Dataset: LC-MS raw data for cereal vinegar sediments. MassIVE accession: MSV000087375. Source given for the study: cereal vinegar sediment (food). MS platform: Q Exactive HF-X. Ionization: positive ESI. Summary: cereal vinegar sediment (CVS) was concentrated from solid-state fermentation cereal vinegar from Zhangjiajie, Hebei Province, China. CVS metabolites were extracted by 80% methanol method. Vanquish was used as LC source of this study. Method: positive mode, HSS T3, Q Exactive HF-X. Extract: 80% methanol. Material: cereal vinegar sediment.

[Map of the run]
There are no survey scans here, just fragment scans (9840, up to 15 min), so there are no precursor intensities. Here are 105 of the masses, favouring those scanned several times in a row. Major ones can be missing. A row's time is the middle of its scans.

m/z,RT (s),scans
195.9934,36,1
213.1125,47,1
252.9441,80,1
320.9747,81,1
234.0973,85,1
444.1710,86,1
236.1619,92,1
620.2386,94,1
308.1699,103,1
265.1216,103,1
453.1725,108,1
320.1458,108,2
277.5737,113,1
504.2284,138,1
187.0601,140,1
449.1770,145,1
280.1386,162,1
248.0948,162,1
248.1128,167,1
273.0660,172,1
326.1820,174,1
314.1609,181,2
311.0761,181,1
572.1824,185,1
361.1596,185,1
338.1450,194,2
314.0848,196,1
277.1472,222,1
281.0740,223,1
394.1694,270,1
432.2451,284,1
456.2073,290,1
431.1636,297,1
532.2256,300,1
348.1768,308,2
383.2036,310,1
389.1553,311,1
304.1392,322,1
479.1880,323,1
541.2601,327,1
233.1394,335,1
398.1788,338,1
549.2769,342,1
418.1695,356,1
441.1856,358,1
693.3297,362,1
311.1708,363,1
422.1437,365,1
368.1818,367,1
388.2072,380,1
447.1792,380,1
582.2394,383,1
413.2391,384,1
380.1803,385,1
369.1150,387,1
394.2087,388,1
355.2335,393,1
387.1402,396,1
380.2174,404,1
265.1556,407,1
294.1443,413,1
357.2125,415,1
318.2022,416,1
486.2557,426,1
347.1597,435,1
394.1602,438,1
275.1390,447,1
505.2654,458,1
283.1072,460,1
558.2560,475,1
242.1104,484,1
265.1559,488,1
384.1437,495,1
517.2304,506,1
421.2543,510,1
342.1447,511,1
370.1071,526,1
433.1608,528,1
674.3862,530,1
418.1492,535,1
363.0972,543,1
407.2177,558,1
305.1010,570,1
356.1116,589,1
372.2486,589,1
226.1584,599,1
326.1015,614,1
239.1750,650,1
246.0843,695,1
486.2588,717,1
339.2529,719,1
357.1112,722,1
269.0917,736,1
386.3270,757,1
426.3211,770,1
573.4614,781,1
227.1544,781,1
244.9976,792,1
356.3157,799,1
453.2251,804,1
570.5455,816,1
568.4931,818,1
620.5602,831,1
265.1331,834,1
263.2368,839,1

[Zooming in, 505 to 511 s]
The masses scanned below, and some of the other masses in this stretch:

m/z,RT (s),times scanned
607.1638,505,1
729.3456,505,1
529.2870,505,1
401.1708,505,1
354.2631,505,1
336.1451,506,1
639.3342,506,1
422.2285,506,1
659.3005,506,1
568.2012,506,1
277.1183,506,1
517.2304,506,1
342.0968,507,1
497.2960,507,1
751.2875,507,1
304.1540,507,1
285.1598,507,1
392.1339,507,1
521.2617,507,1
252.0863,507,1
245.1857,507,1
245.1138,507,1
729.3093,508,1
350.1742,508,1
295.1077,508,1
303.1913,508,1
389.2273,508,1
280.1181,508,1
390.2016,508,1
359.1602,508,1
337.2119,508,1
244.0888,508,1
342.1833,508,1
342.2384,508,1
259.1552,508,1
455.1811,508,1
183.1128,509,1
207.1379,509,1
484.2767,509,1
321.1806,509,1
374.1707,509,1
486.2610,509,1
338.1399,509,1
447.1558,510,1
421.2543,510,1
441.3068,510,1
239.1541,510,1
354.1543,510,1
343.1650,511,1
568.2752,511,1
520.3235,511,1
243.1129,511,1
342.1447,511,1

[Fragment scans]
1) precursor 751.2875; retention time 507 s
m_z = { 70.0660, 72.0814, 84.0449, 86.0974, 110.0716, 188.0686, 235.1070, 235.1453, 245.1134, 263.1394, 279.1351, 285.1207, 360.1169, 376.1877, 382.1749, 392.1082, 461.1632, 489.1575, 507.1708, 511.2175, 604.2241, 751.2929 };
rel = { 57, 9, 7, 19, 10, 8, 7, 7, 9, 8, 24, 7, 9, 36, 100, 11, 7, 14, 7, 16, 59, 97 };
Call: Small ions: 110.0716 C5H8N3+, 84.0449 C4H6NO+, 72.0814 C4H10N+, 70.0660 C4H8N+. Ranked ion formulas (unconfirmed): C43H39N6O7+ 0.13.

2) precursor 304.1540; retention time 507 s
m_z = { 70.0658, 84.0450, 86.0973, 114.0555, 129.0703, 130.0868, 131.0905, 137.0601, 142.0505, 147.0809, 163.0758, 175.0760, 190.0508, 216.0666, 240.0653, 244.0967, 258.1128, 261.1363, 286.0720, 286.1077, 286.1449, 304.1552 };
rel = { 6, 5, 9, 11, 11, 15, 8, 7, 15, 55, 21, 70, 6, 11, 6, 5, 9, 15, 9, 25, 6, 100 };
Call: C17H22NO4+; most likely C17H21NO4 as [M+H]+. No structure assigned. Estimated probability 0.85.
Fragment ions:
304.1552 C17H22NO4+ precursor
286.1449 C17H20NO3+
261.1363 C15H19NO3+•
258.1128 C15H16NO3+
216.0666 C12H10NO3+
190.0508 C10H8NO3+
175.0760 C11H11O2+
163.0758 C10H11O2+
147.0809 C10H11O+
142.0505 C6H8NO3+
137.0601 C8H9O2+
130.0868 C6H12NO2+
129.0703 C10H9+
114.0555 C5H8NO2+
86.0973 C5H12N+
84.0450 C4H6NO+
70.0658 C4H8N+
Chance of each structure for C17H18O4 [M+NH4]+:
Diphenolic acid, CC(CCC(=O)O)(c1ccc(O)cc1)c1ccc(O)cc1, p=12%
other, p=88%

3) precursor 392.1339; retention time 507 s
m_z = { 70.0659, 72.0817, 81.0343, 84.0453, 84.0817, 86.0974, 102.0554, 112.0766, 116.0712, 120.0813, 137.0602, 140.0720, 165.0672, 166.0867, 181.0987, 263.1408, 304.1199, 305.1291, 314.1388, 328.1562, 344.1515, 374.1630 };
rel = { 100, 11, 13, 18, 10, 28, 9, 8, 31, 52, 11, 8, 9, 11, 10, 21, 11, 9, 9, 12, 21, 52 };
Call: Best ion formula, uncertain: C19H22NO8+. Estimated probability 0.83.
Fragment ions:
304.1199 C16H18NO5+
166.0867 C9H12NO2+
140.0720 C7H10NO2+
137.0602 C8H9O2+
120.0813 C8H10N+
116.0712 C5H10NO2+
112.0766 C6H10NO+
102.0554 C4H8NO2+
86.0974 C5H12N+
84.0817 C5H10N+
84.0453 C4H6NO+
81.0343 C5H5O+
72.0817 C4H10N+
70.0659 C4H8N+

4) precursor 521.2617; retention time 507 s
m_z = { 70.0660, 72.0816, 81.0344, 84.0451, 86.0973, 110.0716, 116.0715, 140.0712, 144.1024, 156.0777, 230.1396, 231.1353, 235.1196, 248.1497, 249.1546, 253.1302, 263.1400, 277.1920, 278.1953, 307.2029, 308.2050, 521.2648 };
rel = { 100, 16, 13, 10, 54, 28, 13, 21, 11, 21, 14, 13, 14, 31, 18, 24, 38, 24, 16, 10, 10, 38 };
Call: Small ions: 156.0777 C6H10N3O2+, 144.1024 C7H14NO2+, 140.0712 C7H10NO2+, 116.0715 C5H10NO2+, 110.0716 C5H8N3+, 86.0973 C5H12N+, 84.0451 C4H6NO+, 81.0344 C5H5O+, 72.0816 C4H10N+.

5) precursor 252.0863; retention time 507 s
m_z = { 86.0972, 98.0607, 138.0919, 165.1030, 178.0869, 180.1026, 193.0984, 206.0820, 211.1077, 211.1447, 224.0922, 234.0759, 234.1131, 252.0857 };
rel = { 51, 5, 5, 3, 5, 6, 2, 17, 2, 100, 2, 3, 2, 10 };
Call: Best ion formula, uncertain: C12H14NO5+. Another ion of the same compound would help confirm this.

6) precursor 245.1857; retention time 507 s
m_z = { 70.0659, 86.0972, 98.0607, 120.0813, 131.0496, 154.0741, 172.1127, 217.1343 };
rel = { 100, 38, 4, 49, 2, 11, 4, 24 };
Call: C12H25N2O3+; most likely C12H24N2O3 as [M+H]+. No structure assigned. Estimated probability 0.96. Class: Carboxylic acids and derivatives.
Fragment ions:
120.0813 C8H10N+
86.0972 C5H12N+
70.0659 C4H8N+
Chance of each structure for C12H24N2O3 [M+H]+:
Isoleucylisoleucine, CCC(C)C(N)C(=O)NC(C(=O)O)C(C)CC, p=8%
H-Leu-Ile-OH, CCC(C)C(NC(=O)C(N)CC(C)C)C(=O)O, p=6%
Leucylleucine, CC(C)CC(N)C(=O)NC(CC(C)C)C(=O)O, p=5%
H-Ile-Leu-OH, CCC(C)C(N)C(=O)NC(CC(C)C)C(=O)O, p=4%
other, p=77%

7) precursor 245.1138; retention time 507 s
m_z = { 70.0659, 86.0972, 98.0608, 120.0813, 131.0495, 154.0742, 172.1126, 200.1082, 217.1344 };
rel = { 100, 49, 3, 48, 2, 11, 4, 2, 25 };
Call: The ion is C10H17N2O5+. Estimated probability 1.00. Class: Carboxylic acids and derivatives. May be an in-source fragment.
Fragment ions:
154.0742 C7H10N2O2+•
120.0813 C8H10N+
86.0972 C5H12N+
70.0659 C4H8N+

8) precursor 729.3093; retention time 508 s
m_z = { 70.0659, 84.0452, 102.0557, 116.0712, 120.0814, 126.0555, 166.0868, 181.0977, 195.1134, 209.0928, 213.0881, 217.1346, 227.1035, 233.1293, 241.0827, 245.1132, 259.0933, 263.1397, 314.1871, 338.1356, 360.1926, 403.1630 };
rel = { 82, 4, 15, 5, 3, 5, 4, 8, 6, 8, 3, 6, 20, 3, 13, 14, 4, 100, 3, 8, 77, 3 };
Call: Small ions: 102.0557 C4H8NO2+, 70.0659 C4H8N+.

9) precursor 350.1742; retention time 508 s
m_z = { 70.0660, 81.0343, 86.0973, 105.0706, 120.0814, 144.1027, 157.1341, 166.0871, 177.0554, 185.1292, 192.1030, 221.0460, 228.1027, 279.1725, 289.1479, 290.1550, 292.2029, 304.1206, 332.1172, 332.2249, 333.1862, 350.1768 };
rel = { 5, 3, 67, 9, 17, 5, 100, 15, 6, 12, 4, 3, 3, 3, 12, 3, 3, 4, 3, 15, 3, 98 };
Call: Small ions: 166.0871 C9H12NO2+, 157.1341 C8H17N2O+, 120.0814 C8H10N+, 105.0706 C8H9+, 86.0973 C5H12N+. Ranked ion formulas (unconfirmed): C14H28N3O5S+ 0.47.

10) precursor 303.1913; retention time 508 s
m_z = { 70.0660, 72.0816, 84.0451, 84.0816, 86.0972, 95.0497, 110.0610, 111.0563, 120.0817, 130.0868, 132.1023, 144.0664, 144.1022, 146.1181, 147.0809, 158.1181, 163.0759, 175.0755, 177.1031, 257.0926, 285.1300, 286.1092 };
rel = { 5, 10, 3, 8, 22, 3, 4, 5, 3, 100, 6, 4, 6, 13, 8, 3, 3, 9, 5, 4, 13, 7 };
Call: Small ions: 146.1181 C7H16NO2+, 144.1022 C7H14NO2+, 132.1023 C6H14NO2+, 130.0868 C6H12NO2+, 86.0972 C5H12N+, 84.0816 C5H10N+, 72.0816 C4H10N+, 70.0660 C4H8N+. Ranked ion formulas (unconfirmed): C14H27N2O5+ 0.46.

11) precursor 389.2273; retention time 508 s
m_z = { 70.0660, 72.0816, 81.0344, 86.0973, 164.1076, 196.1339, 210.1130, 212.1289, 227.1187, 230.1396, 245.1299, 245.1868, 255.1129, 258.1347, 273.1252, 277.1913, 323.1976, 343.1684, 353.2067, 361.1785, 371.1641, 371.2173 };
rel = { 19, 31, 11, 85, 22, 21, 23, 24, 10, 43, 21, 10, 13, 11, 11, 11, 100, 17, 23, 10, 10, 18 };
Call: Best ion formula, uncertain: C18H33N2O7+. Estimated probability 0.72.
Fragment ions:
323.1976 C17H27N2O4+
273.1252 C15H17N2O3+
258.1347 C12H20NO5+
245.1868 C12H25N2O3+
230.1396 C11H20NO4+
212.1289 C11H18NO3+
210.1130 C11H16NO3+
196.1339 C11H18NO2+
164.1076 C10H14NO+
86.0973 C5H12N+
81.0344 C5H5O+
72.0816 C4H10N+
70.0660 C4H8N+

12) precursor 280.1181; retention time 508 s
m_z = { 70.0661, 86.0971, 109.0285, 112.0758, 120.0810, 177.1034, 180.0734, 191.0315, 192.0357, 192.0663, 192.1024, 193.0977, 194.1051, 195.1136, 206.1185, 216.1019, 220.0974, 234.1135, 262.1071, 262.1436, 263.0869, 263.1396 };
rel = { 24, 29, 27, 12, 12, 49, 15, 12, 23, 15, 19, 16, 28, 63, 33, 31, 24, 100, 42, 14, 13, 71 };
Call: Best ion formula, uncertain: C14H18NO5+.

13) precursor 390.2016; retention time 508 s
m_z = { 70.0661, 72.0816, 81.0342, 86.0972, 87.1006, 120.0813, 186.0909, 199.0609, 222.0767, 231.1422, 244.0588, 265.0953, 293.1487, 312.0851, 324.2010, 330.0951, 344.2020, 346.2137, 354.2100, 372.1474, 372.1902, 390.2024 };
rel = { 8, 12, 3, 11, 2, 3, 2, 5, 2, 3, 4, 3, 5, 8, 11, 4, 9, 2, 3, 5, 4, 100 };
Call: Precursor loses CO2 to 346.2137. Small ions: 120.0813 C8H10N+, 86.0972 C5H12N+, 81.0342 C5H5O+, 72.0816 C4H10N+.

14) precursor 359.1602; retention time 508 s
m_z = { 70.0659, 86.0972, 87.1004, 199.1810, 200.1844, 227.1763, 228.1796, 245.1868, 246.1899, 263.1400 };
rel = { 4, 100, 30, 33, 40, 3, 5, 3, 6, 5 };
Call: Best ion formula, uncertain: C19H23N2O5+. Another ion of the same compound would help confirm this. Some main peaks are unassigned, so the spectrum may be mixed.

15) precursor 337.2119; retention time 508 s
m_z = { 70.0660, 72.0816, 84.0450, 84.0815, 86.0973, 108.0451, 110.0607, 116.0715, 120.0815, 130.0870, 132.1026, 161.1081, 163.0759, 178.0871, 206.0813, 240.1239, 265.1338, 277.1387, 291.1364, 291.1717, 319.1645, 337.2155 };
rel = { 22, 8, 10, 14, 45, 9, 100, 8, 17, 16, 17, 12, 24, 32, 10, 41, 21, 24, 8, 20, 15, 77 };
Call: Best ion formula, uncertain: C18H29N2O4+. This spectrum alone may not be enough to confirm it. Estimated probability 0.56.
Fragment ions:
337.2155 C18H29N2O4+ precursor
291.1717 C16H23N2O3+
240.1239 C12H18NO4+
206.0813 C11H12NO3+
178.0871 C10H12NO2+
163.0759 C10H11O2+
161.1081 C10H13N2+
132.1026 C6H14NO2+
130.0870 C6H12NO2+
120.0815 C8H10N+
116.0715 C5H10NO2+
110.0607 C6H8NO+
108.0451 C6H6NO+
86.0973 C5H12N+
84.0815 C5H10N+
84.0450 C4H6NO+
72.0816 C4H10N+
70.0660 C4H8N+
Chance of each structure for C18H28N2O4 [M+H]+:
Acebutolol, CCCC(=O)Nc1ccc(OCC(O)CNC(C)C)c(C(C)=O)c1, p=30%
CC(=O)c1cc(NC(=O)C(C)C)ccc1OCC(O)CNC(C)C, p=6%
other, p=64%

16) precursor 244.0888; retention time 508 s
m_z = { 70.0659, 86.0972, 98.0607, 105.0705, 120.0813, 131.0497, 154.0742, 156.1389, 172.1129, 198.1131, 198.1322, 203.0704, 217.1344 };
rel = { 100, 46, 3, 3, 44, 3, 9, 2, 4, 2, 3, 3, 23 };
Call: Ranked ion formulas (unconfirmed): C15H15ClN+ 0.65. The first would be C15H14ClN as [M+H]+. Assuming C15H15ClN+: fragments: 120.0813 C8H10N+, 70.0659 C4H8N+.

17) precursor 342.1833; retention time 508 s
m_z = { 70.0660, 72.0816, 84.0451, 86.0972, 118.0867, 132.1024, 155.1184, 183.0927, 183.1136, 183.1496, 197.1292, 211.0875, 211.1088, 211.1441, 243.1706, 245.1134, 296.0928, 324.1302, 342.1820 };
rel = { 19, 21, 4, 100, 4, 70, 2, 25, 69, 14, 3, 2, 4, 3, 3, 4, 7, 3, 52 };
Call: Small ions: 132.1024 C6H14NO2+, 86.0972 C5H12N+, 72.0816 C4H10N+, 70.0660 C4H8N+.

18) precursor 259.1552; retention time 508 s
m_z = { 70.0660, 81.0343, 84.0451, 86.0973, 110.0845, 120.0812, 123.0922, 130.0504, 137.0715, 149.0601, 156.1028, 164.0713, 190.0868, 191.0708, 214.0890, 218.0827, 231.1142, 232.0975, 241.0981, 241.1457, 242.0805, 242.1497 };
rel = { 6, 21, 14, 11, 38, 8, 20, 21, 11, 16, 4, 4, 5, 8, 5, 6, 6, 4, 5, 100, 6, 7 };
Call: Precursor loses H2O to 241.1457. Ranked ion formulas (unconfirmed): C14H19N4O+ 0.95. The first would be C14H18N4O as [M+H]+. Assuming C14H19N4O+: assigned ions: 241.1457 C14H17N4+, 137.0715 C7H9N2O+, 123.0922 C7H11N2+, 120.0812 C8H10N+, 86.0973 C5H12N+, 84.0451 C4H6NO+, 81.0343 C5H5O+, 70.0660 C4H8N+.

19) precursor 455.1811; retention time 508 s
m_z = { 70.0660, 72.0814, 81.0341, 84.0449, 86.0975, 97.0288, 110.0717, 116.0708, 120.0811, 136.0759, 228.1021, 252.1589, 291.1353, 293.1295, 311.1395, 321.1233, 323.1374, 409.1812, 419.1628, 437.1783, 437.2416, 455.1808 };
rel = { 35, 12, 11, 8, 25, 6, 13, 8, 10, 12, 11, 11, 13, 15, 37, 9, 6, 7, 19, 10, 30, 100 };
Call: Best ion formula, uncertain: C24H27N2O7+. Estimated probability 0.53.
Fragment ions:
455.1808 C24H27N2O7+ precursor
419.1628 C24H23N2O5+
323.1374 C16H21NO6+•
311.1395 C18H19N2O3+
293.1295 C18H17N2O2+
291.1353 C15H19N2O4+
228.1021 C14H14NO2+
136.0759 C8H10NO+
120.0811 C8H10N+
116.0708 C5H10NO2+
97.0288 C5H5O2+
86.0975 C5H12N+
84.0449 C4H6NO+
81.0341 C5H5O+
72.0814 C4H10N+
70.0660 C4H8N+

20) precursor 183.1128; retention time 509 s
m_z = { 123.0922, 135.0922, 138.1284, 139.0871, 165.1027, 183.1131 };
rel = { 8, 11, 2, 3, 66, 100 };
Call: The ion is C9H15N2O2+. Estimated probability 0.99.
Fragment ions:
183.1131 C9H15N2O2+ precursor
165.1027 C9H13N2O+
139.0871 C7H11N2O+
135.0922 C8H11N2+
123.0922 C7H11N2+

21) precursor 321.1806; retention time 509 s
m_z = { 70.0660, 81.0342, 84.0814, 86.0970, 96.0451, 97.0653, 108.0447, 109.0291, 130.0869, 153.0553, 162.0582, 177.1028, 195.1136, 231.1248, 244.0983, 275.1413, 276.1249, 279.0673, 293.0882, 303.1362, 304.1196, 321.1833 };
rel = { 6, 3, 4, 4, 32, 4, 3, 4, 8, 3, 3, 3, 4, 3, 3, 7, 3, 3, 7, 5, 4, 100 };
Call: Precursor loses C2H6O to 275.1413. Ranked ion formulas (unconfirmed): C17H25N2O4+ 0.85. The first would be C17H24N2O4 as [M+H]+. Assuming C17H25N2O4+: peaks explained: 276.1249 C15H18NO4+, 275.1413 C15H19N2O3+, 244.0983 C14H14NO3+, 195.1136 C10H15N2O2+, 177.1028 C10H13N2O+, 153.0553 C8H9O3+, 130.0869 C6H12NO2+, 109.0291 C6H5O2+, 108.0447 C6H6NO+, 97.0653 C6H9O+, 96.0451 C5H6NO+, 86.0970 C5H12N+, 84.0814 C5H10N+, 81.0342 C5H5O+, 70.0660 C4H8N+.

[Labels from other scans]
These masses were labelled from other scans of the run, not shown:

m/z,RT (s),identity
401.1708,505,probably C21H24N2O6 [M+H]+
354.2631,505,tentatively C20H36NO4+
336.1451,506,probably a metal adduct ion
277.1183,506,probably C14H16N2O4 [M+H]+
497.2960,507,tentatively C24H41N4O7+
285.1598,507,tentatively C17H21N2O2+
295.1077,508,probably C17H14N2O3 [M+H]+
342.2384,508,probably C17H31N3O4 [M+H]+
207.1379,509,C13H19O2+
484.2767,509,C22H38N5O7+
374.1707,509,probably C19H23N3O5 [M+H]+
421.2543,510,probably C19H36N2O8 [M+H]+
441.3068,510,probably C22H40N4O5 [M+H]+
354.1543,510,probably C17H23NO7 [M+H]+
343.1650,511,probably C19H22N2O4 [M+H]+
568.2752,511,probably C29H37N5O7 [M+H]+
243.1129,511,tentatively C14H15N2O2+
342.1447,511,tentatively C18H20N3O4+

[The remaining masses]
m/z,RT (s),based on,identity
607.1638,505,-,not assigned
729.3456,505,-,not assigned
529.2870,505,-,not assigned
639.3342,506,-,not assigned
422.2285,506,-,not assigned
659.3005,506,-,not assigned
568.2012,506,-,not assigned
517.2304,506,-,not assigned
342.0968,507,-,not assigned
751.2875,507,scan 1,not assigned
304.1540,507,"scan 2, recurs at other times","probably C17H21NO4 [M+H]+ (perhaps background, or a peak's tail)"
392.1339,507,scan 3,tentatively C19H22NO8+
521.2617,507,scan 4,not assigned
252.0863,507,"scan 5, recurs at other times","tentatively C12H14NO5+ (perhaps background, or a peak's tail)"
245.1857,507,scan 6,probably C12H24N2O3 [M+H]+
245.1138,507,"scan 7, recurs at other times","C10H17N2O5+ (perhaps background, or a peak's tail)"
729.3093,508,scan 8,not assigned
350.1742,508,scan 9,not assigned
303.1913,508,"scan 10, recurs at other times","not assigned (perhaps background, or a peak's tail)"
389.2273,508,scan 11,tentatively C18H33N2O7+
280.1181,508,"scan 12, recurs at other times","tentatively C14H18NO5+ (perhaps background, or a peak's tail)"
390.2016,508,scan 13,not assigned
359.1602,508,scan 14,tentatively C19H23N2O5+ (the spectrum may be mixed)
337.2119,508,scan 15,tentatively C18H29N2O4+
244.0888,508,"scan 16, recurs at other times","not assigned (perhaps background, or a peak's tail)"
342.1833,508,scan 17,not assigned
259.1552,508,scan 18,not assigned
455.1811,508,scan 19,tentatively C24H27N2O7+
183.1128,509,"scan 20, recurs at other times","C9H15N2O2+ (perhaps background, or a peak's tail)"
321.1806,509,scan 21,not assigned
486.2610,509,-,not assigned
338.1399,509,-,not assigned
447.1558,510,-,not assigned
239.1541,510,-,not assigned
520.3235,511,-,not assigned